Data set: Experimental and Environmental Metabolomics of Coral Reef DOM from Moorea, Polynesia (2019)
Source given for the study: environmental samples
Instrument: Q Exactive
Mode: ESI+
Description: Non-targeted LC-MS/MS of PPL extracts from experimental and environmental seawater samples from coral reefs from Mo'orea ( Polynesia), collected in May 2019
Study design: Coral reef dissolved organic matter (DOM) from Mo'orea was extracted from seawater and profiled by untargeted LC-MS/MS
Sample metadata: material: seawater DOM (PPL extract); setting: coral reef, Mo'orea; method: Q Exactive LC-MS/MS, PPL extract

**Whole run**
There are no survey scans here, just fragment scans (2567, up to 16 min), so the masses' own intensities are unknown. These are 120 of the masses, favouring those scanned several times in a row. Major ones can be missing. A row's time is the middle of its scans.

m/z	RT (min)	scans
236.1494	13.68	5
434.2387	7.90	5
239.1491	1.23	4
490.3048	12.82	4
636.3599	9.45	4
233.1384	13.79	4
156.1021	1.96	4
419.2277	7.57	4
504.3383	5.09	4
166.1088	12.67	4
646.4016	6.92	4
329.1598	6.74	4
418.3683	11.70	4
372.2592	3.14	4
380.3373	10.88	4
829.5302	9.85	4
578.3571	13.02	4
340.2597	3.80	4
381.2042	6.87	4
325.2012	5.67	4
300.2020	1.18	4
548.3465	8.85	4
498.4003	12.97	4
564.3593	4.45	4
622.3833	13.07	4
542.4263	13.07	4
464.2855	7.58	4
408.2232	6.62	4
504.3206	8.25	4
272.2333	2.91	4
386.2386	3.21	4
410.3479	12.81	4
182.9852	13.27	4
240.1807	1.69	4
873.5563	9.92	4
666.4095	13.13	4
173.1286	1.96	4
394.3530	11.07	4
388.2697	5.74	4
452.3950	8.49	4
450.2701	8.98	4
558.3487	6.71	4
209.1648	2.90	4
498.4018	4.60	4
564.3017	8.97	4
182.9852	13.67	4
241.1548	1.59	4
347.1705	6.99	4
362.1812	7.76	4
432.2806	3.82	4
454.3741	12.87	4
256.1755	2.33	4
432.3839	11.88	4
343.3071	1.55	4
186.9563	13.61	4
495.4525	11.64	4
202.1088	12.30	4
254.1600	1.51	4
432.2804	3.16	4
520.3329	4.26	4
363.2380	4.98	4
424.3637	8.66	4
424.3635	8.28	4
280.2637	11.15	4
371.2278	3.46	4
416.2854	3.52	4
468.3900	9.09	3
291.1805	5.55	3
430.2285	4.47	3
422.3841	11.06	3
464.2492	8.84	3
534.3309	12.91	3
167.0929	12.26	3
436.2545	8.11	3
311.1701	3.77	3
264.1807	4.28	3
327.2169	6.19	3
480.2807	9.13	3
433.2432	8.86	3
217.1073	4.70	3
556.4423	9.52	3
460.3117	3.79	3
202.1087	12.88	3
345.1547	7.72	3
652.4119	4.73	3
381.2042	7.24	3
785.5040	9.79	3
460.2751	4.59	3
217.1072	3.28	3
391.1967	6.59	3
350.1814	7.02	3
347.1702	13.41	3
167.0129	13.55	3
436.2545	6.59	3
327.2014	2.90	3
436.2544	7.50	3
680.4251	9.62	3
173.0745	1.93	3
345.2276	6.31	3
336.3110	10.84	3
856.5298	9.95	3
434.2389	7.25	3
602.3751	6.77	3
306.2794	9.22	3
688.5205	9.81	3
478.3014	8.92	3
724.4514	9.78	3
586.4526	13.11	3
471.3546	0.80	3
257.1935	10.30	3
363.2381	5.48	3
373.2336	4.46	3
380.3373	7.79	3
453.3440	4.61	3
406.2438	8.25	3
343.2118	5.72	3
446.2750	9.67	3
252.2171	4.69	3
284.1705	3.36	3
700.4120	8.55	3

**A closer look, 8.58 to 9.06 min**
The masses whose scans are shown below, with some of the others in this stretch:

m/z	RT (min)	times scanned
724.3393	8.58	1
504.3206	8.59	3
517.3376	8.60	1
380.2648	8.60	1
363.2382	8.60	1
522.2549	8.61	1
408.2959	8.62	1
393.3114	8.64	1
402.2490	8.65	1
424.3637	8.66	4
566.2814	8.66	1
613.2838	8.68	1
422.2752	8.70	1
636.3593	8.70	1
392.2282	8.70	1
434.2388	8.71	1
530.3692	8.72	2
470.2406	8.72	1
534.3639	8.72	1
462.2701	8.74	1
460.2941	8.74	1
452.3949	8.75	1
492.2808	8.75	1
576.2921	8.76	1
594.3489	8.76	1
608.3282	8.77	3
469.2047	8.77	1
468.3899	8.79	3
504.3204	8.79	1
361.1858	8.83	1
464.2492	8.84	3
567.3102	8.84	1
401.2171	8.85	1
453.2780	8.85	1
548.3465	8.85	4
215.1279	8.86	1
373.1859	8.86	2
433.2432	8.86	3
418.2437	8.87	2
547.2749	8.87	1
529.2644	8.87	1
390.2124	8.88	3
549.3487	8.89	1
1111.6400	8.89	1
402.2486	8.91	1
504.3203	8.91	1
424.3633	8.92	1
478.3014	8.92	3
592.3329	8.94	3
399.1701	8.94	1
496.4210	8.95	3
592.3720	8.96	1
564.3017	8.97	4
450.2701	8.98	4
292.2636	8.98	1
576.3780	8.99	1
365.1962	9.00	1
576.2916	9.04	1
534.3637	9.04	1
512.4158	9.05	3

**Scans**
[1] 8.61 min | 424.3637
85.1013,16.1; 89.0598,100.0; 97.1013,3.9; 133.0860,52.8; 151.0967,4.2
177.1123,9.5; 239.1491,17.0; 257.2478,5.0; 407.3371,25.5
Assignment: Losses from the precursor: NH3 to 407.3371. [M+NH4]+ of C22H46O6; probably Laureth-5, CCCCCCCCCCCCOCCOCCOCCOCCOCCO or a near isomer. (p = 0.82)

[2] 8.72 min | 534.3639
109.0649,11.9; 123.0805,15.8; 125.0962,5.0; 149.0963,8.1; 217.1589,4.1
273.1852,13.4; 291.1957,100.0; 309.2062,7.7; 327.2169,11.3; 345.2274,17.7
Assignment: Peaks explained: 345.2274 C18H33O6+, 327.2169 C18H31O5+, 291.1957 C18H27O3+, 273.1852 C18H25O2+, 123.0805 C8H11O+, 109.0649 C7H9O+. Best ion formula, uncertain: C27H52NO9+. (p = 0.57)

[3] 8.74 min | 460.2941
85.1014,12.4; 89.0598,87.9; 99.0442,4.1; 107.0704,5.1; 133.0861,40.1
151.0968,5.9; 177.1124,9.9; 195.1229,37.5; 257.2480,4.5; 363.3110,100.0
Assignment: [M+NH4]+ of C20H42O8S; probably CCCCCCCCCCCCOCCOCCOCCOCCOS(=O)(=O)O or a near isomer. (p = 0.75)

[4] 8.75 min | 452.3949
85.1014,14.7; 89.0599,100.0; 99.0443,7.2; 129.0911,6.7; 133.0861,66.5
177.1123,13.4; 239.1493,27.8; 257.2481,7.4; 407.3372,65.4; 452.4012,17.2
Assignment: Losses from the precursor: C2H7N to 407.3372. Tentatively CCCCCCCCCCCCCCOCCOCCOCCOCCOCCO or a related isomer (C24H50O6, [M+NH4]+). (p = 0.68)

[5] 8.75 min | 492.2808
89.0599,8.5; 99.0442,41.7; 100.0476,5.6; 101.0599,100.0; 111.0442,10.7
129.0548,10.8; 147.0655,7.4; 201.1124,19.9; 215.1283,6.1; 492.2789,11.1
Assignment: Best ion formula, uncertain: C23H42NO10+. (p = 0.59)

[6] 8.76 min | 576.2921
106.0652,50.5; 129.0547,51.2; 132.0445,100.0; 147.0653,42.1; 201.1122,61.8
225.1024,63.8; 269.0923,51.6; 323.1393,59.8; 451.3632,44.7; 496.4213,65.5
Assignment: Ion C29H42N3O9+, likely [M+NH4]+ of C29H38N2O9; structure open. (p = 0.86)

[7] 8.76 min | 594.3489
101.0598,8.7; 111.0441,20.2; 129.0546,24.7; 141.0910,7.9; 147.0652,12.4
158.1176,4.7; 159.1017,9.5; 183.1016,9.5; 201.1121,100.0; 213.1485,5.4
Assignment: Best ion formula, uncertain: C28H52NO12+. This ion alone may not settle the call. (p = 0.77)

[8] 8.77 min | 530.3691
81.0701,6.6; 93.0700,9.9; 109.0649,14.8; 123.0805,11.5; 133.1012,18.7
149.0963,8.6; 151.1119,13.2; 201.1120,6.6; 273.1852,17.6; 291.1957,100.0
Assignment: Fragment formulas: 291.1957 C18H27O3+, 273.1852 C18H25O2+. Ion C28H52NO8+, likely [M+NH4]+ of C28H48O8; structure open. (p = 0.97)

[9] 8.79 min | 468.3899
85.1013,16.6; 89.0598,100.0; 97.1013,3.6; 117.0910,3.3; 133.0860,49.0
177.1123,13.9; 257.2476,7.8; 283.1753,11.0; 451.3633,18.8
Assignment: Losses from the precursor: NH3 to 451.3633. Fragment formulas: 451.3633 C24H51O7+, 283.1753 C12H27O7+, 257.2476 C16H33O2+, 85.1013 C6H13+. Ion C24H54NO7+, likely [M+NH4]+ of C24H50O7; structure open. (p = 0.82).
Chance of each structure for C24H50O7 [M+NH4]+:
  Hexaethylene glycol monododecyl ether, CCCCCCCCCCCCOCCOCCOCCOCCOCCOCCO (0.38)
  CCCCCCCCCCC(C)OCCOCCOCCOCCOCCOCCO (in silico) (0.05)
  none of these (0.57)

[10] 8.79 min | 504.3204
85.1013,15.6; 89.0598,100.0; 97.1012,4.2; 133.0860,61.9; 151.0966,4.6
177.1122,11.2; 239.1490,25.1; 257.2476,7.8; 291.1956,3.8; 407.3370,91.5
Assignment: Fragment formulas: 407.3370 C22H47O6+, 239.1490 C10H23O6+, 89.0598 C4H9O2+, 85.1013 C6H13+. [M+NH4]+ of C22H46O9S; probably C12-alkyl-5-ethoxy-sulfate, CCCCCCCCCCCCOCCOCCOCCOCCOCCOS(=O)(=O)O or a near isomer. (p = 0.74)

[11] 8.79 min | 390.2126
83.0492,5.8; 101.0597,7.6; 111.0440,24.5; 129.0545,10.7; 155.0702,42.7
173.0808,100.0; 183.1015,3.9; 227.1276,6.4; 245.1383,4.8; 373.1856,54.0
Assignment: Ion C18H32NO8+, likely [M+NH4]+ of C18H28O8; structure open. (p = 1.00).
Chance of each structure for C18H28O8 [M+NH4]+:
  O=C1CCCCC(=O)OCCOC(=O)CCCCC(=O)OCCCCO1 (in silico) (0.11)
  none of these (0.89)

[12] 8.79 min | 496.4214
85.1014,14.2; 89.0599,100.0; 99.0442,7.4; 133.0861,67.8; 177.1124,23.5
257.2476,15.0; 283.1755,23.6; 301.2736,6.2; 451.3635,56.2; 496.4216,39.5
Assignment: Losses from the precursor: C2H7N to 451.3635. Tentatively 3,6,9,12,15,18-Hexaoxadotriacontan-1-ol, CCCCCCCCCCCCCCOCCOCCOCCOCCOCCOCCO or a related isomer (C26H54O7, [M+NH4]+). (p = 0.59) Likely class: Organooxygen compounds.

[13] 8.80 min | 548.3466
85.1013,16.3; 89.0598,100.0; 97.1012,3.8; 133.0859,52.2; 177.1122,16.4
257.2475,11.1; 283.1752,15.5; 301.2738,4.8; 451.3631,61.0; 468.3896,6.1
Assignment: Assigned product ions: 451.3631 C24H51O7+, 177.1122 C8H17O4+, 89.0598 C4H9O2+. Tentatively CCCCCCCCCCCCOCCOCCOCCOCCOCCOCCOS(=O)(=O)O or a related isomer (C24H50O10S, [M+NH4]+). (p = 0.70) Likely class: Organic sulfuric acids and derivatives.

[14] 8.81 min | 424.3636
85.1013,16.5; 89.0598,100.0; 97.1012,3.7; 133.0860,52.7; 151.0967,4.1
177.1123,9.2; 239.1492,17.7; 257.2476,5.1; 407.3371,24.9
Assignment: Losses from the precursor: NH3 to 407.3371. [M+NH4]+ of C22H46O6; probably Laureth-5, CCCCCCCCCCCCOCCOCCOCCOCCOCCO or a near isomer. (p = 0.82)

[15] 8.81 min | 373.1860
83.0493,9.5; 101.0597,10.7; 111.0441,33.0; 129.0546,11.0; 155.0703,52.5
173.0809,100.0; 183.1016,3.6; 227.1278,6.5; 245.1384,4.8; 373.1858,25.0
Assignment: Fragment formulas: 173.0809 C8H13O4+, 155.0703 C8H11O3+, 111.0441 C6H7O2+. The ion is C18H29O8+. (p = 0.92)

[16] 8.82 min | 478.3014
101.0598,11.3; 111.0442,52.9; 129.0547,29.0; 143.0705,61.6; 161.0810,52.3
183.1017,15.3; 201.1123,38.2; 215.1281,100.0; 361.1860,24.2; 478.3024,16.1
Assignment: Ion C23H44NO9+, likely [M+NH4]+ of C23H40O9; structure open. (p = 0.89)

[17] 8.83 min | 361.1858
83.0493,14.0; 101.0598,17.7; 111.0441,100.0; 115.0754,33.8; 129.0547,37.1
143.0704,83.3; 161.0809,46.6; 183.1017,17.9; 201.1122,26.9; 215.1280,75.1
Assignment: The ion is C17H29O8+. (p = 1.00)

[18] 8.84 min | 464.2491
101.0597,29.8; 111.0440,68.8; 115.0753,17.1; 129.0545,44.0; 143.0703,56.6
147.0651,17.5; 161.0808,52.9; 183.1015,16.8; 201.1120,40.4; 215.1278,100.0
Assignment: Ion C21H38NO10+, likely [M+NH4]+ of C21H34O10; structure open. This scan alone may not settle the call. (p = 0.91)

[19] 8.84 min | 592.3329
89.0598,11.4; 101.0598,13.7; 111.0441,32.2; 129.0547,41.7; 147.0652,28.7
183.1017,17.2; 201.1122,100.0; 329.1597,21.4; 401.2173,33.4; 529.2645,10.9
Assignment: Ion C28H50NO12+, likely [M+NH4]+ of C28H46O12; structure open. (p = 0.90)

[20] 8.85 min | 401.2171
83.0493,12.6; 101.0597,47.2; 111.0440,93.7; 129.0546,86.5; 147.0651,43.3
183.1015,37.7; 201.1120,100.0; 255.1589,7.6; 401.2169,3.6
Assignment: Fragment formulas: 201.1120 C10H17O4+, 183.1015 C10H15O3+, 147.0651 C6H11O4+, 129.0546 C6H9O3+, 111.0440 C6H7O2+, 101.0597 C5H9O2+. The ion is C20H33O8+. (p = 1.00) Likely class: Carboxylic acids and derivatives.

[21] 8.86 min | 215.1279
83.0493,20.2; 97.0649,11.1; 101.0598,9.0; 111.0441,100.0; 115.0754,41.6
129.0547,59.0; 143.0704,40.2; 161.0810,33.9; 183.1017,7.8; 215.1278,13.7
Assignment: The ion is C11H19O4+. May be an in-source fragment. (p = 0.99)

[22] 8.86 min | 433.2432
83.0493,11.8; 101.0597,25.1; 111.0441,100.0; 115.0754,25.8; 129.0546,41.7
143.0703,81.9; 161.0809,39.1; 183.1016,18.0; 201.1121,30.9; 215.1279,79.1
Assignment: Assigned product ions: 215.1279 C11H19O4+, 201.1121 C10H17O4+, 161.0809 C7H13O4+, 143.0703 C7H11O3+, 129.0546 C6H9O3+, 111.0441 C6H7O2+. Ion C21H37O9+, likely [M+H]+ of C21H36O9; structure open. (p = 0.75)

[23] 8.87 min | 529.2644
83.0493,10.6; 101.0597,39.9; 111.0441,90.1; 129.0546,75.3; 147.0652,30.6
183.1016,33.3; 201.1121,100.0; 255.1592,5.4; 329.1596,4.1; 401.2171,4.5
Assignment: Best ion formula, uncertain: C26H41O11+. This ion alone may not settle the call. (p = 0.85)

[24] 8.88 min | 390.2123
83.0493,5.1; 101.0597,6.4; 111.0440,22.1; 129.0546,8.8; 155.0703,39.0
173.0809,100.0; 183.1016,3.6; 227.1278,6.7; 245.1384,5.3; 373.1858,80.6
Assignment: Peaks explained: 373.1858 C18H29O8+, 173.0809 C8H13O4+, 155.0703 C8H11O3+. Ion C18H32NO8+, likely [M+NH4]+ of C18H28O8; structure open. (p = 1.00).
Chance of each structure for C18H28O8 [M+NH4]+:
  O=C1CCCCC(=O)OCCOC(=O)CCCCC(=O)OCCCCO1 (in silico) (0.11)
  none of these (0.89)

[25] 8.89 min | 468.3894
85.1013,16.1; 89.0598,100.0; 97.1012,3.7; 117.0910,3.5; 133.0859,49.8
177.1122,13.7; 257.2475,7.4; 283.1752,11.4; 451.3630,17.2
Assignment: Losses from the precursor: NH3 to 451.3630. Ion C24H54NO7+, likely [M+NH4]+ of C24H50O7; structure open. (p = 0.82).
Chance of each structure for C24H50O7 [M+NH4]+:
  Hexaethylene glycol monododecyl ether, CCCCCCCCCCCCOCCOCCOCCOCCOCCOCCO (0.38)
  CCCCCCCCCCC(C)OCCOCCOCCOCCOCCOCCO (in silico) (0.05)
  none of these (0.57)

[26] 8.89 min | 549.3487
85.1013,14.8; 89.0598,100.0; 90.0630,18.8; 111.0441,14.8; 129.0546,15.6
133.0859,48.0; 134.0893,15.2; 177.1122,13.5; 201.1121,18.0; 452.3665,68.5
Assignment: Tentatively CCCCCCCCCCCCOCCOCCOCCOCCOCCOCCOS(=O)(=O)O or a related isomer (C24H50O10S, [M+NH4]+). (p = 0.54) Likely class: Organic sulfuric acids and derivatives. What was isolated is the M+1 isotope of that ion.

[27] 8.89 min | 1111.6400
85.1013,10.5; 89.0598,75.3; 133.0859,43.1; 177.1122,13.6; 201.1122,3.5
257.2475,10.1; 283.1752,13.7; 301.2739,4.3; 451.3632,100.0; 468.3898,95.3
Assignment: Ion C56H96NaO20+, likely [2M+Na]+ of C28H48O10; structure open. This ion alone may not settle the call. (p = 0.90)

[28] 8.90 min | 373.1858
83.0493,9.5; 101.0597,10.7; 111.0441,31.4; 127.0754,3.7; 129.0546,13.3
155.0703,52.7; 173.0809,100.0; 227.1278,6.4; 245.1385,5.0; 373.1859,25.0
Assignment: The ion is C18H29O8+. (p = 0.92)

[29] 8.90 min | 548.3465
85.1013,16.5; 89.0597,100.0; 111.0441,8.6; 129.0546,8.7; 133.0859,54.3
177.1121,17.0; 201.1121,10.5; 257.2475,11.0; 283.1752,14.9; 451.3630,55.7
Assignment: Fragment formulas: 451.3630 C24H51O7+, 89.0597 C4H9O2+. Tentatively CCCCCCCCCCCCOCCOCCOCCOCCOCCOCCOS(=O)(=O)O or a related isomer (C24H50O10S, [M+NH4]+). (p = 0.69)

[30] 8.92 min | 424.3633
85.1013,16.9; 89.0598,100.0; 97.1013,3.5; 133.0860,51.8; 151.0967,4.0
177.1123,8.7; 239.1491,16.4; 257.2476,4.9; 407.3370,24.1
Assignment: Losses from the precursor: NH3 to 407.3370. Assigned product ions: 407.3370 C22H47O6+, 239.1491 C10H23O6+, 151.0967 C6H15O4+, 85.1013 C6H13+. [M+NH4]+ of C22H46O6; probably Laureth-5, CCCCCCCCCCCCOCCOCCOCCOCCOCCO or a near isomer. (p = 0.82)

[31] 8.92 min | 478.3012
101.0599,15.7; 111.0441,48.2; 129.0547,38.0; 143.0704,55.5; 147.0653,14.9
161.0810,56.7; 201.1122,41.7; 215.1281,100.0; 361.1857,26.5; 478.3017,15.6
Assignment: Fragments: 215.1281 C11H19O4+, 161.0810 C7H13O4+. Ion C23H44NO9+, likely [M+NH4]+ of C23H40O9; structure open. (p = 0.88)

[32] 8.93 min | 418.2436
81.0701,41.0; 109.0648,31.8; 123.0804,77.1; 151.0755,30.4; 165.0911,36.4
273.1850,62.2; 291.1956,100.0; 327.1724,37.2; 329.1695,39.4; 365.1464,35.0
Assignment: Best ion formula, uncertain: C20H36NO8+. (p = 0.56)

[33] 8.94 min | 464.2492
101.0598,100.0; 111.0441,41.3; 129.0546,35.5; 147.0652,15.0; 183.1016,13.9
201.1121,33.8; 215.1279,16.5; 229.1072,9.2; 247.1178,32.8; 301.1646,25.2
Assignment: Assigned product ions: 301.1646 C15H25O6+, 247.1178 C11H19O6+, 201.1121 C10H17O4+, 129.0546 C6H9O3+, 111.0441 C6H7O2+, 101.0598 C5H9O2+. Ion C21H38NO10+, likely [M+NH4]+ of C21H34O10; structure open. (p = 0.98)

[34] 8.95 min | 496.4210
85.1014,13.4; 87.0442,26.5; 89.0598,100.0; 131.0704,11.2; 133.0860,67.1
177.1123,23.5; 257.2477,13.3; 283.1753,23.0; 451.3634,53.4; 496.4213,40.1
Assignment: Losses from the precursor: C2H7N to 451.3634. Tentatively 3,6,9,12,15,18-Hexaoxadotriacontan-1-ol, CCCCCCCCCCCCCCOCCOCCOCCOCCOCCOCCO or a related isomer (C26H54O7, [M+NH4]+). (p = 0.58)

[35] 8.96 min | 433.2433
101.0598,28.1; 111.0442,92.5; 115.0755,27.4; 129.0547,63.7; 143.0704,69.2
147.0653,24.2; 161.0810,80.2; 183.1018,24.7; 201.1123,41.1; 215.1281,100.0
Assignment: Ion C21H37O9+, likely [M+H]+ of C21H36O9; structure open. (p = 0.75)

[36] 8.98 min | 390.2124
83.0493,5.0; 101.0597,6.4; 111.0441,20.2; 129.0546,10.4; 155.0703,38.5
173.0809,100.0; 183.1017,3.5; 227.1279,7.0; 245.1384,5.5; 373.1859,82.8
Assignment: Assigned product ions: 373.1859 C18H29O8+, 173.0809 C8H13O4+. Ion C18H32NO8+, likely [M+NH4]+ of C18H28O8; structure open. (p = 1.00).
Chance of each structure for C18H28O8 [M+NH4]+:
  O=C1CCCCC(=O)OCCOC(=O)CCCCC(=O)OCCCCO1 (in silico) (0.11)
  none of these (0.89)

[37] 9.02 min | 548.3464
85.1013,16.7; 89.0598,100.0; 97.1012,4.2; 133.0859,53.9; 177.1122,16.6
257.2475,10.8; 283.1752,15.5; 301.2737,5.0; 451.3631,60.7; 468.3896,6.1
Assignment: Tentatively CCCCCCCCCCCCOCCOCCOCCOCCOCCOCCOS(=O)(=O)O or a related isomer (C24H50O10S, [M+NH4]+). (p = 0.70)

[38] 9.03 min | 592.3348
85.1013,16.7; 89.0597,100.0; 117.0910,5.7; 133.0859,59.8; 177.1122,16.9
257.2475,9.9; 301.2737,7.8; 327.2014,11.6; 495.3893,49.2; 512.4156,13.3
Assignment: Ion C28H50NO12+, likely [M+NH4]+ of C28H46O12; structure open. (p = 0.83)

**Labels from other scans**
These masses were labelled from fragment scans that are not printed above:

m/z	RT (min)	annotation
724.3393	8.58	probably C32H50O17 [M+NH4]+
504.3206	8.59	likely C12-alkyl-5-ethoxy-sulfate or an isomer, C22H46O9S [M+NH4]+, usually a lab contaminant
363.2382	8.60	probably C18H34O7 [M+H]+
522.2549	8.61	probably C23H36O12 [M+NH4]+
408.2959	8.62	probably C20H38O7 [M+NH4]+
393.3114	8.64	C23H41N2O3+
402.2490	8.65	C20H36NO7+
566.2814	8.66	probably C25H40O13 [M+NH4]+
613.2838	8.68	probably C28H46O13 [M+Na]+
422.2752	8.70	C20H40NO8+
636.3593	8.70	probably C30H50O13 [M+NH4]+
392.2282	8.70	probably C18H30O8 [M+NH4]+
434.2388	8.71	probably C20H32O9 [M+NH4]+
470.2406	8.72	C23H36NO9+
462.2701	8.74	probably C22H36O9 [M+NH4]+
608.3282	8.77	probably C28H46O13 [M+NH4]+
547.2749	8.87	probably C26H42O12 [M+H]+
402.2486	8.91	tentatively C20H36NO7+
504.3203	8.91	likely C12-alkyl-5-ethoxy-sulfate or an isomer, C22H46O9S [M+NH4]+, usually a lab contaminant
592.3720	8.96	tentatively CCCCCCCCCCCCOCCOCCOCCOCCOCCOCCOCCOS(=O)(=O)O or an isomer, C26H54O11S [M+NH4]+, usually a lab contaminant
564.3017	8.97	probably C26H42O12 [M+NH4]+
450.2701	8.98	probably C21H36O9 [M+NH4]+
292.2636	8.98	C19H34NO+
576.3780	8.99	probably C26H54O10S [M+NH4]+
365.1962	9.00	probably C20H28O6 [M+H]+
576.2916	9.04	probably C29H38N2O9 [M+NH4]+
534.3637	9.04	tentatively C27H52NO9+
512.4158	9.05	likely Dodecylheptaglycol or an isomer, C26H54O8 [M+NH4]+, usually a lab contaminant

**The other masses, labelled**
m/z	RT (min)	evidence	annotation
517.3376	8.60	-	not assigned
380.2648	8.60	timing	probably [M+NH4]+ of the molecule that gives 363.2382 (C18H34O7)
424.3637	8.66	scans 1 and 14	likely Laureth-5 or an isomer, C22H46O6 [M+NH4]+, usually a lab contaminant
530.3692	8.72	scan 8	probably C28H48O8 [M+NH4]+
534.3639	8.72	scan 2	tentatively C27H52NO9+
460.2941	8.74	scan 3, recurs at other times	likely CCCCCCCCCCCCOCCOCCOCCOCCOS(=O)(=O)O or an isomer, C20H42O8S [M+NH4]+, usually a lab contaminant (perhaps background, or a peak's tail)
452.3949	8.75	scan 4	tentatively CCCCCCCCCCCCCCOCCOCCOCCOCCOCCO or an isomer, C24H50O6 [M+NH4]+, usually a lab contaminant
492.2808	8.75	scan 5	tentatively C23H42NO10+
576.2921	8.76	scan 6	probably C29H38N2O9 [M+NH4]+
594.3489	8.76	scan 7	tentatively C28H52NO12+
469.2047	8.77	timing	probably [M+Na]+ of the molecule that gives 464.2492 (C21H34O10)
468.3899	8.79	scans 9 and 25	probably C24H50O7 [M+NH4]+, in a PEG-type series, so probably a contaminant
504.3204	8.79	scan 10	likely C12-alkyl-5-ethoxy-sulfate or an isomer, C22H46O9S [M+NH4]+, usually a lab contaminant
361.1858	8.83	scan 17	C17H29O8+
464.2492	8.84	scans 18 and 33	probably C21H34O10 [M+NH4]+
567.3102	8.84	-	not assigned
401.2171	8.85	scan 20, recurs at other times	C20H33O8+ (perhaps background, or a peak's tail)
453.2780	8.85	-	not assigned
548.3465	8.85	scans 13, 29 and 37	tentatively CCCCCCCCCCCCOCCOCCOCCOCCOCCOCCOS(=O)(=O)O or an isomer, C24H50O10S [M+NH4]+, usually a lab contaminant
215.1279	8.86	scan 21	C11H19O4+
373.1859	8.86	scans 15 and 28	C18H29O8+
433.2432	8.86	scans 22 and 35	probably C21H36O9 [M+H]+
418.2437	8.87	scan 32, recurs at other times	tentatively C20H36NO8+ (perhaps background, or a peak's tail)
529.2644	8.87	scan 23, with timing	probably [M+H-H2O]+ of the molecule that gives 547.2749 (C26H42O12)
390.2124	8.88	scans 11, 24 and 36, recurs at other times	probably C18H28O8 [M+NH4]+ (perhaps background, or a peak's tail)
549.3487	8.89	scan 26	perhaps an isotope peak of C24H54NO10S+
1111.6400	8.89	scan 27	probably C28H48O10 [2M+Na]+
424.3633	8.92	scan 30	likely Laureth-5 or an isomer, C22H46O6 [M+NH4]+, usually a lab contaminant
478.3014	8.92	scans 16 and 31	probably C23H40O9 [M+NH4]+
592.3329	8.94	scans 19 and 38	probably C28H46O12 [M+NH4]+
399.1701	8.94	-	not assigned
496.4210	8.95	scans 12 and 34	tentatively 3,6,9,12,15,18-Hexaoxadotriacontan-1-ol or an isomer, C26H54O7 [M+NH4]+, usually a lab contaminant

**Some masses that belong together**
- At 8.60 min, 2 masses probably come from one molecule, C18H34O7: 363.2382 [M+H]+ and 380.2648 [M+NH4]+.
- At 8.84 min, 2 masses probably come from one molecule, C21H34O10: 464.2492 [M+NH4]+ and 469.2047 [M+Na]+.
- At 8.87 min, 2 masses probably come from one molecule, C26H42O12: 547.2749 [M+H]+ and 529.2644 [M+H-H2O]+.